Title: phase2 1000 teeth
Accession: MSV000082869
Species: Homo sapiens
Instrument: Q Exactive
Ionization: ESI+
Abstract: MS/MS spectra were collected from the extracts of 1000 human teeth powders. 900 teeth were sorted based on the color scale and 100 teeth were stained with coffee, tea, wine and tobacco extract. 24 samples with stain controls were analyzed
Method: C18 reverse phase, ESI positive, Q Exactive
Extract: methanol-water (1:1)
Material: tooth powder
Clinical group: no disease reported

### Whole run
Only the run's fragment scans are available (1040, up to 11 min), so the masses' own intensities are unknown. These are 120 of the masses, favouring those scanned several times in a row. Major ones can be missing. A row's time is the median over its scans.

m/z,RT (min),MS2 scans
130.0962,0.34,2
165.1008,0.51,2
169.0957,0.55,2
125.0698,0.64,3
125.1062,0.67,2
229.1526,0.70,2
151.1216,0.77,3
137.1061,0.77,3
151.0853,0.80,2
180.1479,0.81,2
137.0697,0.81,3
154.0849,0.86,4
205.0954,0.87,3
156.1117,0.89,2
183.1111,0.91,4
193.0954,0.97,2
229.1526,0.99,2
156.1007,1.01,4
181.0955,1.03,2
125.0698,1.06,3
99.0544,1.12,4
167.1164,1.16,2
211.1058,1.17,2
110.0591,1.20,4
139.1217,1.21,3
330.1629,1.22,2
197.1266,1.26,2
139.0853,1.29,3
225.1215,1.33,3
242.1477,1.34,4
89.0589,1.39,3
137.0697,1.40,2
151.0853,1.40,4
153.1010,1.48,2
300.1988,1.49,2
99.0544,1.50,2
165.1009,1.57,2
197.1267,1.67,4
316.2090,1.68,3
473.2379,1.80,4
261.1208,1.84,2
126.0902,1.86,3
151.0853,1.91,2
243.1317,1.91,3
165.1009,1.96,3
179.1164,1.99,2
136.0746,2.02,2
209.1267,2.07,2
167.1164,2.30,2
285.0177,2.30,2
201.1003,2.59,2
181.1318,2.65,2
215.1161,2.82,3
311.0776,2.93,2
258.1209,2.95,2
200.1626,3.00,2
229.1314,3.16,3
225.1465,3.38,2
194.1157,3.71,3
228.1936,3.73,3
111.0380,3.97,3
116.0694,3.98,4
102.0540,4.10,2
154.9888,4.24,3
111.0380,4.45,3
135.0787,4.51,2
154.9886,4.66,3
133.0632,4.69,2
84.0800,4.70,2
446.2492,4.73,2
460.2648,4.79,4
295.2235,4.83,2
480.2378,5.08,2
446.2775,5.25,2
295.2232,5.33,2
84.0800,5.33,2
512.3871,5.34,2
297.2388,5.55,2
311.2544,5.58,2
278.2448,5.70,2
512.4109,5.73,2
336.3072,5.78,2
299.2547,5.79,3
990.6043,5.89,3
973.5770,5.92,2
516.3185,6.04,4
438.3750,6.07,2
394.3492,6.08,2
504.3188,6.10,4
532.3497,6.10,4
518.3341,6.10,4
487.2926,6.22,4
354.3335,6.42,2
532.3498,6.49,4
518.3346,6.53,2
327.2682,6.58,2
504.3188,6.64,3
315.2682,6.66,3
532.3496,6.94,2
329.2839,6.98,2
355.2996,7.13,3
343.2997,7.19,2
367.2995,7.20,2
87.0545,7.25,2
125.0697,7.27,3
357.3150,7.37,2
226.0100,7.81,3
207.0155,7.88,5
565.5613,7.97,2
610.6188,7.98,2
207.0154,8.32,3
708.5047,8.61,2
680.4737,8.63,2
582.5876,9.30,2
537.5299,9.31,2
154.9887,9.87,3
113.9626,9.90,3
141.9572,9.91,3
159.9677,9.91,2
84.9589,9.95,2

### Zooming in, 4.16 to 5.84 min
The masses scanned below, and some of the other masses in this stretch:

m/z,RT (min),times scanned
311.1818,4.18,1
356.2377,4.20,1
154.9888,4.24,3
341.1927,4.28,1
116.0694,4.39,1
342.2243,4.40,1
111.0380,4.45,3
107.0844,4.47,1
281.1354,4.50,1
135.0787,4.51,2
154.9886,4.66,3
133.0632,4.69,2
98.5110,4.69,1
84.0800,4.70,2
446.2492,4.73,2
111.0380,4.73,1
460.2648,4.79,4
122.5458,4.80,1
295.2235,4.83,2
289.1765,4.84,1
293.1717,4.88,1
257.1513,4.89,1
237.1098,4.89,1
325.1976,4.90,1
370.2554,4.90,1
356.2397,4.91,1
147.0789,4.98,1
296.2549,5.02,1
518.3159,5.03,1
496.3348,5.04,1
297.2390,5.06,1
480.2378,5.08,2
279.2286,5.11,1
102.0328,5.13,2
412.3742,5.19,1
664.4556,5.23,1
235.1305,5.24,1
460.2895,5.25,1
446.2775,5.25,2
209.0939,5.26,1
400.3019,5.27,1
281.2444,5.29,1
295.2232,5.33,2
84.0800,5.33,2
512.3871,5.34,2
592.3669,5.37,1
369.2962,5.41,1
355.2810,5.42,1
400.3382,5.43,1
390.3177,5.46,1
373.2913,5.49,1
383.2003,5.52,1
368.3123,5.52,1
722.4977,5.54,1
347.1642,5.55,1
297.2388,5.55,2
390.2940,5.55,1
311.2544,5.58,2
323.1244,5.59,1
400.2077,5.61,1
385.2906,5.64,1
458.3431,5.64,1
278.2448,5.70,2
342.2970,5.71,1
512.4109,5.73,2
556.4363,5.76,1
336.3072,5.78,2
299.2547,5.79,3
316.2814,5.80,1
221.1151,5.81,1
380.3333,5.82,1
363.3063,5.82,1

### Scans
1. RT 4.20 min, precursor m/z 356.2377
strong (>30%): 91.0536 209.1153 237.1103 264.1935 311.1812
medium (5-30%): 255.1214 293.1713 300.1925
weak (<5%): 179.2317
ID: Tentative composition C17H35NNaO5+. This ion alone may not settle the call. Estimated probability 0.62.
Fragment ions: 91.0536 C7H7+; 264.1935 C16H26NO2+; 311.1812 C15H28NaO5+ (loss of C2H7N)

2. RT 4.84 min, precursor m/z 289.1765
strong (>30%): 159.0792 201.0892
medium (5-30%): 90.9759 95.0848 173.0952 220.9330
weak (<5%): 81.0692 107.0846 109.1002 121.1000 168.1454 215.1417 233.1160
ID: Fragments with one fitting formula: 95.0848 C7H11+. Formula candidates: C18H25O3+, score 0.27. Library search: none.

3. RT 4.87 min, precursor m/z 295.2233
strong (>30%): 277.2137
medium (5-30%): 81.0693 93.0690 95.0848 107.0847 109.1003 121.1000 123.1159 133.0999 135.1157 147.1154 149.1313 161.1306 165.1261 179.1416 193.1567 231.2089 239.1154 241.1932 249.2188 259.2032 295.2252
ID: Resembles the [M+H]+ spectrum of FA 18:2;O (m/z 297.2424); the precursor differs by -H2. That gives C18H30O3 ([M+H]+). Likely change: two fewer hydrogens (one more ring or double bond). The link is tentative.
Fragment ions: 81.0693 C6H9+; 93.0690 C7H9+; 95.0848 C7H11+; 107.0847 C8H11+; 109.1003 C8H13+; 121.1000 C9H13+; 123.1159 C9H15+; 133.0999 C10H13+; 135.1157 C10H15+; 147.1154 C11H15+; 149.1313 C11H17+; 161.1306 C12H17+; 165.1261 C11H17O+; 179.1416 C12H19O+; 231.2089 C17H27+ (loss of CH2O2 + H2O); 241.1932 C18H25+ (loss of 3 H2O); 249.2188 C17H29O+ (loss of CH2O2); 259.2032 C18H27O+ (loss of 2 H2O); 277.2137 C18H29O2+ (loss of H2O); 295.2252 C18H31O3+ precursor

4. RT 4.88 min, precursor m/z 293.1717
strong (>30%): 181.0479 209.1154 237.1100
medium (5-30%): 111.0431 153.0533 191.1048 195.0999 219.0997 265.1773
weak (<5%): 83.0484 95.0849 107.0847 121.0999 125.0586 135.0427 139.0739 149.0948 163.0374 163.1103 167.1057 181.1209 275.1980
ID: C17H25O4+; most likely C17H24O4 as [M+H]+. No structure assigned. Estimated probability 0.83.
Fragment ions: 111.0431 C6H7O2+; 153.0533 C8H9O3+; 163.0374 C9H7O3+; 181.0479 C9H9O4+; 181.1209 C11H17O2+; 191.1048 C12H15O2+; 195.0999 C11H15O3+ (loss of C6H10O); 209.1154 C12H17O3+ (loss of C5H8O); 219.0997 C13H15O3+ (loss of C4H10O); 237.1100 C13H17O4+ (loss of C4H8); 265.1773 C16H25O3+ (loss of CO)

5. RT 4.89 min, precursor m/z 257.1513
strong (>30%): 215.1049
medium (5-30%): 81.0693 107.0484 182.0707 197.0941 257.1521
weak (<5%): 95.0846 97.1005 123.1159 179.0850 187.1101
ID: Ion formula C17H21O2+; adduct and structure open. Estimated probability 1.00. Likely class: Prenol lipids.
Fragment ions: 81.0693 C6H9+; 97.1005 C7H13+; 107.0484 C7H7O+; 182.0707 C13H10O+•; 197.0941 C14H13O+ (loss of C3H8O); 215.1049 C14H15O2+ (loss of C3H6); 257.1521 C17H21O2+ precursor

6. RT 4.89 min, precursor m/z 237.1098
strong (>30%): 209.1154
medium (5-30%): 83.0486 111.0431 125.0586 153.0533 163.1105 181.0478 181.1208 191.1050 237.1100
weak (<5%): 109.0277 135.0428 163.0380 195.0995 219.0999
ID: Ion formula C13H17O4+; adduct and structure open. Estimated probability 0.99.
Fragment ions: 83.0486 C5H7O+; 111.0431 C6H7O2+; 125.0586 C7H9O2+; 153.0533 C8H9O3+ (loss of C5H8O); 163.1105 C11H15O+ (loss of C2H2O3); 181.0478 C9H9O4+ (loss of C4H8); 181.1208 C11H17O2+ (loss of C2O2); 191.1050 C12H15O2+ (loss of CH2O2); 209.1154 C12H17O3+ (loss of CO); 219.0999 C13H15O3+ (loss of H2O); 237.1100 C13H17O4+ precursor

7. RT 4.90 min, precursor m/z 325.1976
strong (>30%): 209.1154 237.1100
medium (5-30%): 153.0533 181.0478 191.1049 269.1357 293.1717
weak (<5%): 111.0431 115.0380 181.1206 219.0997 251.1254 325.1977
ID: Tentative composition C18H29O5+. Estimated probability 0.84.
Fragment ions: 111.0431 C6H7O2+; 153.0533 C8H9O3+; 181.0478 C9H9O4+; 191.1049 C12H15O2+; 209.1154 C12H17O3+; 237.1100 C13H17O4+ (loss of C5H12O); 269.1357 C14H21O5+ (loss of C4H8); 293.1717 C17H25O4+ (loss of CH4O); 325.1977 C18H29O5+ precursor

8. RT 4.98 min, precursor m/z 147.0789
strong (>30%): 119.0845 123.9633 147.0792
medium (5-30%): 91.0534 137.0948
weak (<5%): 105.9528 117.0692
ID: Ion formula C10H11O+; adduct and structure open. Estimated probability 1.00. Likely class: Benzene and substituted derivatives.
Fragment ions: 91.0534 C7H7+ (loss of C3H4O); 117.0692 C9H9+ (loss of CH2O); 119.0845 C9H11+ (loss of CO); 147.0792 C10H11O+ precursor

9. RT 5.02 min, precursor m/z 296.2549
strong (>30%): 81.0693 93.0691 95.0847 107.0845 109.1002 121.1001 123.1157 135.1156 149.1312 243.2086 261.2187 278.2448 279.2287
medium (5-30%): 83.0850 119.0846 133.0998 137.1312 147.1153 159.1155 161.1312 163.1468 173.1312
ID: Ion formula C18H34NO2+; adduct and structure open. Estimated probability 1.00.
Fragment ions: 81.0693 C6H9+; 83.0850 C6H11+; 93.0691 C7H9+; 95.0847 C7H11+; 107.0845 C8H11+; 109.1002 C8H13+; 119.0846 C9H11+; 121.1001 C9H13+; 123.1157 C9H15+; 133.0998 C10H13+; 135.1156 C10H15+; 137.1312 C10H17+; 147.1153 C11H15+; 149.1312 C11H17+; 159.1155 C12H15+; 161.1312 C12H17+; 163.1468 C12H19+; 243.2086 C18H27+ (loss of 2 H2O + NH3); 261.2187 C18H29O+ (loss of H2O + NH3); 278.2448 C18H32NO+ (loss of H2O); 279.2287 C18H31O2+ (loss of NH3)

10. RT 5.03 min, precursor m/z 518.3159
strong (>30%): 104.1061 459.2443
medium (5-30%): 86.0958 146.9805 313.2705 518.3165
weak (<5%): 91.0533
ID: Likely the lipid LPC 16:0 (C24H50NO7P, [M+Na]+). Estimated probability 0.73.
Fragment ions: 86.0958 C5H12N+; 104.1061 C5H14NO+; 146.9805 C2H5NaO4P+; 313.2705 C19H37O3+; 459.2443 C21H41NaO7P+ (loss of C3H9N); 518.3165 C24H50NNaO7P+ precursor

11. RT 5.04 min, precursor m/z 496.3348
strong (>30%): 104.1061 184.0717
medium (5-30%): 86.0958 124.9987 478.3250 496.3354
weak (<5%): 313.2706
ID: Elutes with scan 10, and together they fit one molecule, C24H50NO7P, as [M+Na]+ there and [M+H]+ here. LPC 16:0, C24H50NO7P, [M+H]+; lysophosphatidylcholine by its class-specific fragments. Branching and the place of the chain on the backbone are not determined.
Fragment ions: 86.0958 C5H12N+; 104.1061 C5H14NO+; 124.9987 C2H6O4P+; 184.0717 C5H15NO4P+; 478.3250 C24H49NO6P+ (loss of H2O); 496.3354 C24H51NO7P+ precursor

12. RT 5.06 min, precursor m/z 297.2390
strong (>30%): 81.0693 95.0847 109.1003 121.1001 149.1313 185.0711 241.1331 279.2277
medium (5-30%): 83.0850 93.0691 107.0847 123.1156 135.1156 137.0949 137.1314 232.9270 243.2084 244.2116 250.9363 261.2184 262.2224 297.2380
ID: Ion formula C18H33O3+; adduct and structure open. Estimated probability 1.00.
Fragment ions: 81.0693 C6H9+; 83.0850 C6H11+; 93.0691 C7H9+; 95.0847 C7H11+; 107.0847 C8H11+; 109.1003 C8H13+; 121.1001 C9H13+; 123.1156 C9H15+; 135.1156 C10H15+; 137.0949 C9H13O+; 137.1314 C10H17+; 149.1313 C11H17+; 243.2084 C18H27+ (loss of 3 H2O); 261.2184 C18H29O+ (loss of 2 H2O); 297.2380 C18H33O3+ precursor

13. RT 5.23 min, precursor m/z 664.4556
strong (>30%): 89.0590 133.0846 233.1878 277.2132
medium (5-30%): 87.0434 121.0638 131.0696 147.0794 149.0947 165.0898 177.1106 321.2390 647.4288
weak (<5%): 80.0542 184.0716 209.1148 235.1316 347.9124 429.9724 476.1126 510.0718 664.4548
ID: Level 3: related to the [M+NH4]+ ion of Nonoxynol-9, CCCCCCCCCc1ccc(OCCOCCOCCOCCOCCOCCOCCOCCOCCO)cc1, with +CH2O (+30.0106 Da). Formula C34H62O11, [M+NH4]+. Treat the relationship as a lead only.
Fragment ions: 87.0434 C4H7O2+; 89.0590 C4H9O2+; 121.0638 C8H9O+; 131.0696 C6H11O3+; 133.0846 C6H13O3+; 147.0794 C10H11O+; 149.0947 C10H13O+; 165.0898 C10H13O2+; 177.1106 C8H17O4+; 209.1148 C12H17O3+; 277.2132 C18H29O2+; 321.2390 C20H33O3+; 647.4288 C34H63O11+ (loss of NH3); 664.4548 C34H66NO11+ precursor

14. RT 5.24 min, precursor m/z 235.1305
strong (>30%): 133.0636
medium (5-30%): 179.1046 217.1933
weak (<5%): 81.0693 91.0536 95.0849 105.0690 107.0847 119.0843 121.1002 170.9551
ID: C14H19O3+; most likely C14H18O3 as [M+H]+. No structure assigned. Estimated probability 0.83.
Fragment ions: 133.0636 C9H9O+; 179.1046 C11H15O2+ (loss of C3H4O)

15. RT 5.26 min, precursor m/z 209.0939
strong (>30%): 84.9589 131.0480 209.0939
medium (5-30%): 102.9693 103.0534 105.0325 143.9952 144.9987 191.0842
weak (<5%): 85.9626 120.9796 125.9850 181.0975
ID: Tentatively Chalcone, O=C(C=Cc1ccccc1)c1ccccc1 (C15H12O, [M+H]+). Estimated probability 0.59.
Chance of each structure for C15H12O [M+H]+: Chalcone, O=C(C=Cc1ccccc1)c1ccccc1: 0.59; 3,3-diphenylprop-1-en-1-one, O=C=CC(c1ccccc1)c1ccccc1: 0.05; none of these: 0.36
Fragment ions: 103.0534 C8H7+; 105.0325 C7H5O+; 131.0480 C9H7O+ (loss of C6H6); 191.0842 C15H11+ (loss of H2O); 209.0939 C15H13O+ precursor

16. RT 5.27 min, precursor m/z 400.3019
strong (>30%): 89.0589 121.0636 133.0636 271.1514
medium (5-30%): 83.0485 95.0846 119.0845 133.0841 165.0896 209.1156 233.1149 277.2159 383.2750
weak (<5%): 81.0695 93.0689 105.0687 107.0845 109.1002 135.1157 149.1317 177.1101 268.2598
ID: Tentatively Triton X-45(n=4), CC(C)(C)CC(C)(C)c1ccc(OCCOCCOCCOCCO)cc1 (C22H38O5, [M+NH4]+). Estimated probability 0.52. Likely class: Benzene and substituted derivatives.
Chance of each structure for C22H38O5 [M+NH4]+: Triton X-45(n=4), CC(C)(C)CC(C)(C)c1ccc(OCCOCCOCCOCCO)cc1: 0.52; none of these: 0.48
Fragment ions: 83.0485 C5H7O+; 95.0846 C7H11+; 107.0845 C8H11+; 109.1002 C8H13+; 119.0845 C9H11+; 121.0636 C8H9O+; 133.0636 C9H9O+; 135.1157 C10H15+; 149.1317 C11H17+; 165.0896 C10H13O2+; 209.1156 C12H17O3+; 271.1514 C14H23O5+; 383.2750 C22H39O5+ (loss of NH3)

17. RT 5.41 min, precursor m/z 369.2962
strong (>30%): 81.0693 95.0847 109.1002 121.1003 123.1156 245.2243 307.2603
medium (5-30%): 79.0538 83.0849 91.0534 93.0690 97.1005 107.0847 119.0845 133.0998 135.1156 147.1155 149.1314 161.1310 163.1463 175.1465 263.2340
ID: C22H41O4+; most likely C22H40O4 as [M+H]+. No structure assigned. Estimated probability 0.96. Likely class: Fatty Acyls.
Chance of each structure: 2-(2-hydroxyethoxy)ethyl (9Z,12Z)-octadeca-9,12-dienoate, CCCCCC=CCC=CCCCCCCCC(=O)OCCOCCO as [M+H]+: 0.44; 2-(2-hydroxyethoxy)ethyl (Z,12R)-12-hydroxyoctadec-9-enoate, CCCCCCC(O)CC=CCCCCCCCC(=O)OCCOCCO as [M+H-H2O]+: 0.03; none of these: 0.53
Fragment ions: 79.0538 C6H7+; 81.0693 C6H9+; 83.0849 C6H11+; 91.0534 C7H7+; 93.0690 C7H9+; 95.0847 C7H11+; 97.1005 C7H13+; 107.0847 C8H11+; 109.1002 C8H13+; 119.0845 C9H11+; 121.1003 C9H13+; 123.1156 C9H15+; 133.0998 C10H13+; 135.1156 C10H15+; 147.1155 C11H15+; 149.1314 C11H17+; 161.1310 C12H17+; 163.1463 C12H19+; 175.1465 C13H19+; 263.2340 C18H31O+; 307.2603 C20H35O2+ (loss of C2H6O2)

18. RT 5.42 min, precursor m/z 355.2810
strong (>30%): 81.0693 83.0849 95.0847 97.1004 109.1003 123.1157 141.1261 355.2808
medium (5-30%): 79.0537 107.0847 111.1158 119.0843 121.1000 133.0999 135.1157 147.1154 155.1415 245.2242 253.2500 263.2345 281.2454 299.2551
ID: Ion formula C21H39O4+; adduct and structure open. Estimated probability 1.00.
Fragment ions: 79.0537 C6H7+; 81.0693 C6H9+; 83.0849 C6H11+; 95.0847 C7H11+; 97.1004 C7H13+; 107.0847 C8H11+; 109.1003 C8H13+; 111.1158 C8H15+; 119.0843 C9H11+; 121.1000 C9H13+; 123.1157 C9H15+; 133.0999 C10H13+; 135.1157 C10H15+; 141.1261 C9H17O+; 147.1154 C11H15+; 155.1415 C10H19O+; 245.2242 C18H29+; 253.2500 C17H33O+; 263.2345 C18H31O+ (loss of C3H8O3); 281.2454 C18H33O2+ (loss of C3H6O2); 299.2551 C18H35O3+ (loss of C3H4O); 355.2808 C21H39O4+ precursor

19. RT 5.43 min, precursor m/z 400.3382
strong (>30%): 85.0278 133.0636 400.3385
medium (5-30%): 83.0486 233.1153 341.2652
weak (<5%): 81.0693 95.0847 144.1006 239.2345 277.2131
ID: Lipid: CAR 16:0 (C23H45NO4, [M+H]+). Branching and the place of the chain on the backbone are not determined.
Fragment ions: 83.0486 C5H7O+; 85.0278 C4H5O2+; 133.0636 C9H9O+; 341.2652 C20H37O4+ (loss of C3H9N); 400.3385 C23H46NO4+ precursor

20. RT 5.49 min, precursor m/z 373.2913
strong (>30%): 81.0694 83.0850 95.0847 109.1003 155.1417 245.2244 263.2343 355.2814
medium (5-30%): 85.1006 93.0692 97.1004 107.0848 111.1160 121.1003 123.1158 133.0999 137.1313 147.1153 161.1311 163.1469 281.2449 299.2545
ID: Tentatively the lipid MG 18:1;O (C21H40O5, [M+H]+). Estimated probability 0.69.
Fragment ions: 81.0694 C6H9+; 83.0850 C6H11+; 85.1006 C6H13+; 93.0692 C7H9+; 95.0847 C7H11+; 97.1004 C7H13+; 107.0848 C8H11+; 109.1003 C8H13+; 111.1160 C8H15+; 121.1003 C9H13+; 123.1158 C9H15+; 133.0999 C10H13+; 137.1313 C10H17+; 147.1153 C11H15+; 155.1417 C10H19O+; 161.1311 C12H17+; 163.1469 C12H19+; 245.2244 C18H29+; 263.2343 C18H31O+; 281.2449 C18H33O2+ (loss of C3H8O3); 299.2545 C18H35O3+ (loss of C3H6O2); 355.2814 C21H39O4+ (loss of H2O)

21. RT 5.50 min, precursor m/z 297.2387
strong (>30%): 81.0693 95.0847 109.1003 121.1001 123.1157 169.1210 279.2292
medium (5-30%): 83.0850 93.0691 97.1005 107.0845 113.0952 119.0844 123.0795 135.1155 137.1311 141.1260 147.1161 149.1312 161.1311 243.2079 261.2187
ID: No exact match. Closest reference: FA 18:2 ([M+H-H2O]+ 263.2369), shifted by +34.0055 (+H2O2). Ion formula C18H33O3+. Suggests two hydroxyls across a double bond. The scaffold is a hypothesis.
Fragment ions: 81.0693 C6H9+; 83.0850 C6H11+; 93.0691 C7H9+; 95.0847 C7H11+; 97.1005 C7H13+; 107.0845 C8H11+; 109.1003 C8H13+; 113.0952 C7H13O+; 119.0844 C9H11+; 121.1001 C9H13+; 123.1157 C9H15+; 135.1155 C10H15+; 137.1311 C10H17+; 141.1260 C9H17O+; 147.1161 C11H15+; 149.1312 C11H17+; 161.1311 C12H17+; 169.1210 C10H17O2+; 279.2292 C18H31O2+ (loss of H2O)

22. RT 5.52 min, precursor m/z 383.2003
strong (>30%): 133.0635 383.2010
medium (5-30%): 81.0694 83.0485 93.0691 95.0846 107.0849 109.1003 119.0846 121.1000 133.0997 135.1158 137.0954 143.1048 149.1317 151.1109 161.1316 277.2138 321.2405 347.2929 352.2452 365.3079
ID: [M+Na]+ of C18H32O7: Tributyl citrate, CCCCOC(=O)CC(O)(CC(=O)OCCCC)C(=O)OCCCC, or an isomer much like it. This ion alone may not settle the call. Estimated probability 0.91.
Fragment ions: 81.0694 C6H9+; 83.0485 C5H7O+; 93.0691 C7H9+; 95.0846 C7H11+; 107.0849 C8H11+; 109.1003 C8H13+; 119.0846 C9H11+; 121.1000 C9H13+; 133.0635 C9H9O+; 133.0997 C10H13+; 135.1158 C10H15+; 137.0954 C9H13O+; 143.1048 C8H15O2+; 149.1317 C11H17+; 151.1109 C10H15O+; 161.1316 C12H17+; 383.2010 C18H32NaO7+ precursor

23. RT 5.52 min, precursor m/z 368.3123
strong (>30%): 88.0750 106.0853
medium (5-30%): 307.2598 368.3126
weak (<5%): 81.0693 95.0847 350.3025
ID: Likely the lipid FA 18:2 amide of diethanolamine (C22H41NO3, [M+H]+). Estimated probability 0.70.
Fragment ions: 88.0750 C4H10NO+; 106.0853 C4H12NO2+; 307.2598 C20H35O2+ (loss of C2H7NO); 350.3025 C22H40NO2+ (loss of H2O); 368.3126 C22H42NO3+ precursor

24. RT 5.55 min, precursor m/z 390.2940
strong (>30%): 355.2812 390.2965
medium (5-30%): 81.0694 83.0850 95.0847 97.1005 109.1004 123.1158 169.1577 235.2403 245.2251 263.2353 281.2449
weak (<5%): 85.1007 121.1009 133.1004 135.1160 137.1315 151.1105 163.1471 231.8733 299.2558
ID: Comes out with scan 23, and the two masses fit one molecule, C22H41NO3, as [M+H]+ there and [M+Na]+ here. Tentatively the lipid FA 18:2 amide of diethanolamine (C22H41NO3, [M+Na]+). This ion alone may not settle the call. Estimated probability 0.65.
Fragment ions: 81.0694 C6H9+; 83.0850 C6H11+; 95.0847 C7H11+; 97.1005 C7H13+; 109.1004 C8H13+; 123.1158 C9H15+; 169.1577 C11H21O+; 235.2403 C17H31+; 245.2251 C18H29+; 263.2353 C18H31O+; 281.2449 C18H33O2+; 390.2965 C22H41NNaO3+ precursor

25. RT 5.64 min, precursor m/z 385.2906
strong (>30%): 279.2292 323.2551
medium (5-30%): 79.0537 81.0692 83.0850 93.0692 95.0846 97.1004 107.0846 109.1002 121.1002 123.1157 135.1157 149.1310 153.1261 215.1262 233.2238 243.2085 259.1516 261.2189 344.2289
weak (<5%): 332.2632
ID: C22H41O5+; most likely C22H40O5 as [M+H]+. No structure assigned. Estimated probability 0.76.
Chance of each structure for C22H40O5 [M+H]+: CCCCCCCC=CC(=O)CCCCCCCC(=O)OCCOCCO (in silico): 0.09; CCCCCC=CCC1OC1CCCCCCCC(=O)OCCOCCO (in silico): 0.04; none of these: 0.87
Fragment ions: 79.0537 C6H7+; 81.0692 C6H9+; 83.0850 C6H11+; 93.0692 C7H9+; 95.0846 C7H11+; 97.1004 C7H13+; 107.0846 C8H11+; 109.1002 C8H13+; 121.1002 C9H13+; 123.1157 C9H15+; 135.1157 C10H15+; 149.1310 C11H17+; 153.1261 C10H17O+; 215.1262 C11H19O4+; 233.2238 C17H29+; 259.1516 C13H23O5+; 279.2292 C18H31O2+; 323.2551 C20H35O3+ (loss of C2H6O2)

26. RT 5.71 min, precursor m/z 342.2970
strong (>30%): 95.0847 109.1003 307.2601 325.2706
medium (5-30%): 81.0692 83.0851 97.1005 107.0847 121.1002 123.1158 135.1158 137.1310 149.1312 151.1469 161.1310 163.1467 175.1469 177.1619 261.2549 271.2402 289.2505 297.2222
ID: C20H40NO3+; most likely C20H36O3 as [M+NH4]+. No structure assigned. Estimated probability 0.88.
Fragment ions: 81.0692 C6H9+; 83.0851 C6H11+; 95.0847 C7H11+; 97.1005 C7H13+; 107.0847 C8H11+; 109.1003 C8H13+; 121.1002 C9H13+; 123.1158 C9H15+; 135.1158 C10H15+; 137.1310 C10H17+; 149.1312 C11H17+; 151.1469 C11H19+; 161.1310 C12H17+; 163.1467 C12H19+; 175.1469 C13H19+; 177.1619 C13H21+; 261.2549 C19H33+; 271.2402 C20H31+; 289.2505 C20H33O+ (loss of 2 H2O + NH3); 307.2601 C20H35O2+ (loss of H2O + NH3); 325.2706 C20H37O3+ (loss of NH3)

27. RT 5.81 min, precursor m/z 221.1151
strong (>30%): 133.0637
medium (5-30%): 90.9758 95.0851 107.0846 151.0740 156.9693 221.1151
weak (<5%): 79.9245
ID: C13H17O3+; most likely C13H16O3 as [M+H]+. No structure assigned. Estimated probability 0.81.
Chance of each structure for C13H16O3 [M+H]+: Cc1cc(C)cc(C(=O)OCC=CCO)c1 (in silico): 0.05; Cc1ccc(C(=O)OCC=CCO)c(C)c1 (in silico): 0.05; Cc1cccc(C(=O)OCC=CCO)c1C (in silico): 0.04; none of these: 0.86
Fragment ions: 95.0851 C7H11+; 107.0846 C8H11+; 133.0637 C9H9O+ (loss of C4H8O2); 151.0740 C9H11O2+ (loss of C4H6O); 221.1151 C13H17O3+ precursor

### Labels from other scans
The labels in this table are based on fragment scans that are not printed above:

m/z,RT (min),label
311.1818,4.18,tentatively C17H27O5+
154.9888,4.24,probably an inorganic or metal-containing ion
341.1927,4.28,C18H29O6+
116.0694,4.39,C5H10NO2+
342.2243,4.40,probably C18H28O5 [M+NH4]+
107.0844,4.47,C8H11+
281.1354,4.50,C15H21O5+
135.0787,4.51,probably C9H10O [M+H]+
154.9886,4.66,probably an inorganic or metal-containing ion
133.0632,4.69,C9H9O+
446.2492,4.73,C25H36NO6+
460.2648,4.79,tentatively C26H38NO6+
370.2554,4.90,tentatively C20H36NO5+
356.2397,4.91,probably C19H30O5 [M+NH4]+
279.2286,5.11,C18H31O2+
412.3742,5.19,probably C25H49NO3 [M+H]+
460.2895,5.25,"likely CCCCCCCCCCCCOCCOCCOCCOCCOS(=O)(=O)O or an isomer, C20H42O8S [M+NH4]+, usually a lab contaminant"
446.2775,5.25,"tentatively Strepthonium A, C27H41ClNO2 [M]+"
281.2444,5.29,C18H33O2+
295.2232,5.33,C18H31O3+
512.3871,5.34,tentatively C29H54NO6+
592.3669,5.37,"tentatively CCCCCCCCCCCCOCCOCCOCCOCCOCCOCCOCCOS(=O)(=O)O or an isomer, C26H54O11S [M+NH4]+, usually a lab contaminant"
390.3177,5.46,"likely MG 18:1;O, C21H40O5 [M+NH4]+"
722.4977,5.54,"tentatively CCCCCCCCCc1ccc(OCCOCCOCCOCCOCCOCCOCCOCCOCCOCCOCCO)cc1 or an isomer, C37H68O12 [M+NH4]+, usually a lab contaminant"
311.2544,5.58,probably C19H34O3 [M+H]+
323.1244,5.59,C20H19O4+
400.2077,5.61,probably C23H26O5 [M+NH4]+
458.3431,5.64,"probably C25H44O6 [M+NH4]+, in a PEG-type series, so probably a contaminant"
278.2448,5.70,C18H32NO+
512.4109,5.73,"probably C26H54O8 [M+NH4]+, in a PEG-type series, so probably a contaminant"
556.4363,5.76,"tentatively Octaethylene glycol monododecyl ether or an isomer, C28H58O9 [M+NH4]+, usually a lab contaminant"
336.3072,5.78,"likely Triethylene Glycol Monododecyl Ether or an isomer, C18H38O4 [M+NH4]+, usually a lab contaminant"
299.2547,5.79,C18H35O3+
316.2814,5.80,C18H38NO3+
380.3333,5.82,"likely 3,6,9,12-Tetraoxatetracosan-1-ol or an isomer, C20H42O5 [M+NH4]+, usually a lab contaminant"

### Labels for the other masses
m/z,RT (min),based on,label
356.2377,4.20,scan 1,tentatively C17H35NNaO5+
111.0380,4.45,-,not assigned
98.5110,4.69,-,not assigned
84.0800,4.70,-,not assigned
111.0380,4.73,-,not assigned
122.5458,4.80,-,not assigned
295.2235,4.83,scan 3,probably C18H30O3 [M+H]+
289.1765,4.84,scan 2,not assigned
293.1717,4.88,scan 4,probably C17H24O4 [M+H]+
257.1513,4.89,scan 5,C17H21O2+
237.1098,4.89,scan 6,C13H17O4+
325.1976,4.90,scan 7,tentatively C18H29O5+
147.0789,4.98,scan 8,C10H11O+
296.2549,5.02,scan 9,C18H34NO2+
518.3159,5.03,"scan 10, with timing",probably [M+Na]+ of the molecule that gives 496.3348 (LPC 16:0)
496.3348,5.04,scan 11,"LPC 16:0, C24H50NO7P [M+H]+"
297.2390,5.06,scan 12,C18H33O3+
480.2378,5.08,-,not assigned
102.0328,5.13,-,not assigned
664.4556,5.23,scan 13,probably C34H62O11 [M+NH4]+
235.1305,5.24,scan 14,probably C14H18O3 [M+H]+
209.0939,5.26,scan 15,"tentatively Chalcone, C15H12O [M+H]+"
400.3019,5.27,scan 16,"tentatively Triton X-45(n=4), C22H38O5 [M+NH4]+, usually a lab contaminant"
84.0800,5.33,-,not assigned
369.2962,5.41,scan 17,probably C22H40O4 [M+H]+
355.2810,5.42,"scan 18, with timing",probably [M+H-H2O]+ of the molecule that gives 390.3177 (likely MG 18:1;O)
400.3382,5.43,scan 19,"CAR 16:0, C23H45NO4 [M+H]+"
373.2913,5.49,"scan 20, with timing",probably [M+H]+ of the molecule that gives 390.3177 (likely MG 18:1;O)
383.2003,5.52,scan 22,"likely Tributyl citrate or an isomer, C18H32O7 [M+Na]+, usually a lab contaminant"
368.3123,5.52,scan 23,"likely FA 18:2 amide of diethanolamine, C22H41NO3 [M+H]+, usually a lab contaminant"
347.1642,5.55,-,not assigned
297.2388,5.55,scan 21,C18H33O3+
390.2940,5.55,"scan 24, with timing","probably [M+Na]+ of the molecule that gives 368.3123 (likely FA 18:2 amide of diethanolamine), usually a lab contaminant"
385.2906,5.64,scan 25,probably C22H40O5 [M+H]+
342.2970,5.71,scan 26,probably C20H36O3 [M+NH4]+
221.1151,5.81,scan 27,probably C13H16O3 [M+H]+
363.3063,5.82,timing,"probably [M+H]+ of the molecule that gives 380.3333 (likely 3,6,9,12-Tetraoxatetracosan-1-ol or an isomer), usually a lab contaminant"

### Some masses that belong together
- At 5.04 min, 2 masses probably come from one molecule, LPC 16:0 (C24H50NO7P): 496.3348 [M+H]+ and 518.3159 [M+Na]+.
- At 5.46 min, 3 masses probably come from one molecule, likely MG 18:1;O (C21H40O5): 390.3177 [M+NH4]+, 373.2913 [M+H]+ and 355.2810 [M+H-H2O]+.
- At 5.52 min, 2 masses probably come from one molecule, likely FA 18:2 amide of diethanolamine (C22H41NO3), usually a lab contaminant: 368.3123 [M+H]+ and 390.2940 [M+Na]+.
- At 5.82 min, 2 masses probably come from one molecule, likely 3,6,9,12-Tetraoxatetracosan-1-ol or an isomer (C20H42O5), usually a lab contaminant: 380.3333 [M+NH4]+ and 363.3063 [M+H]+.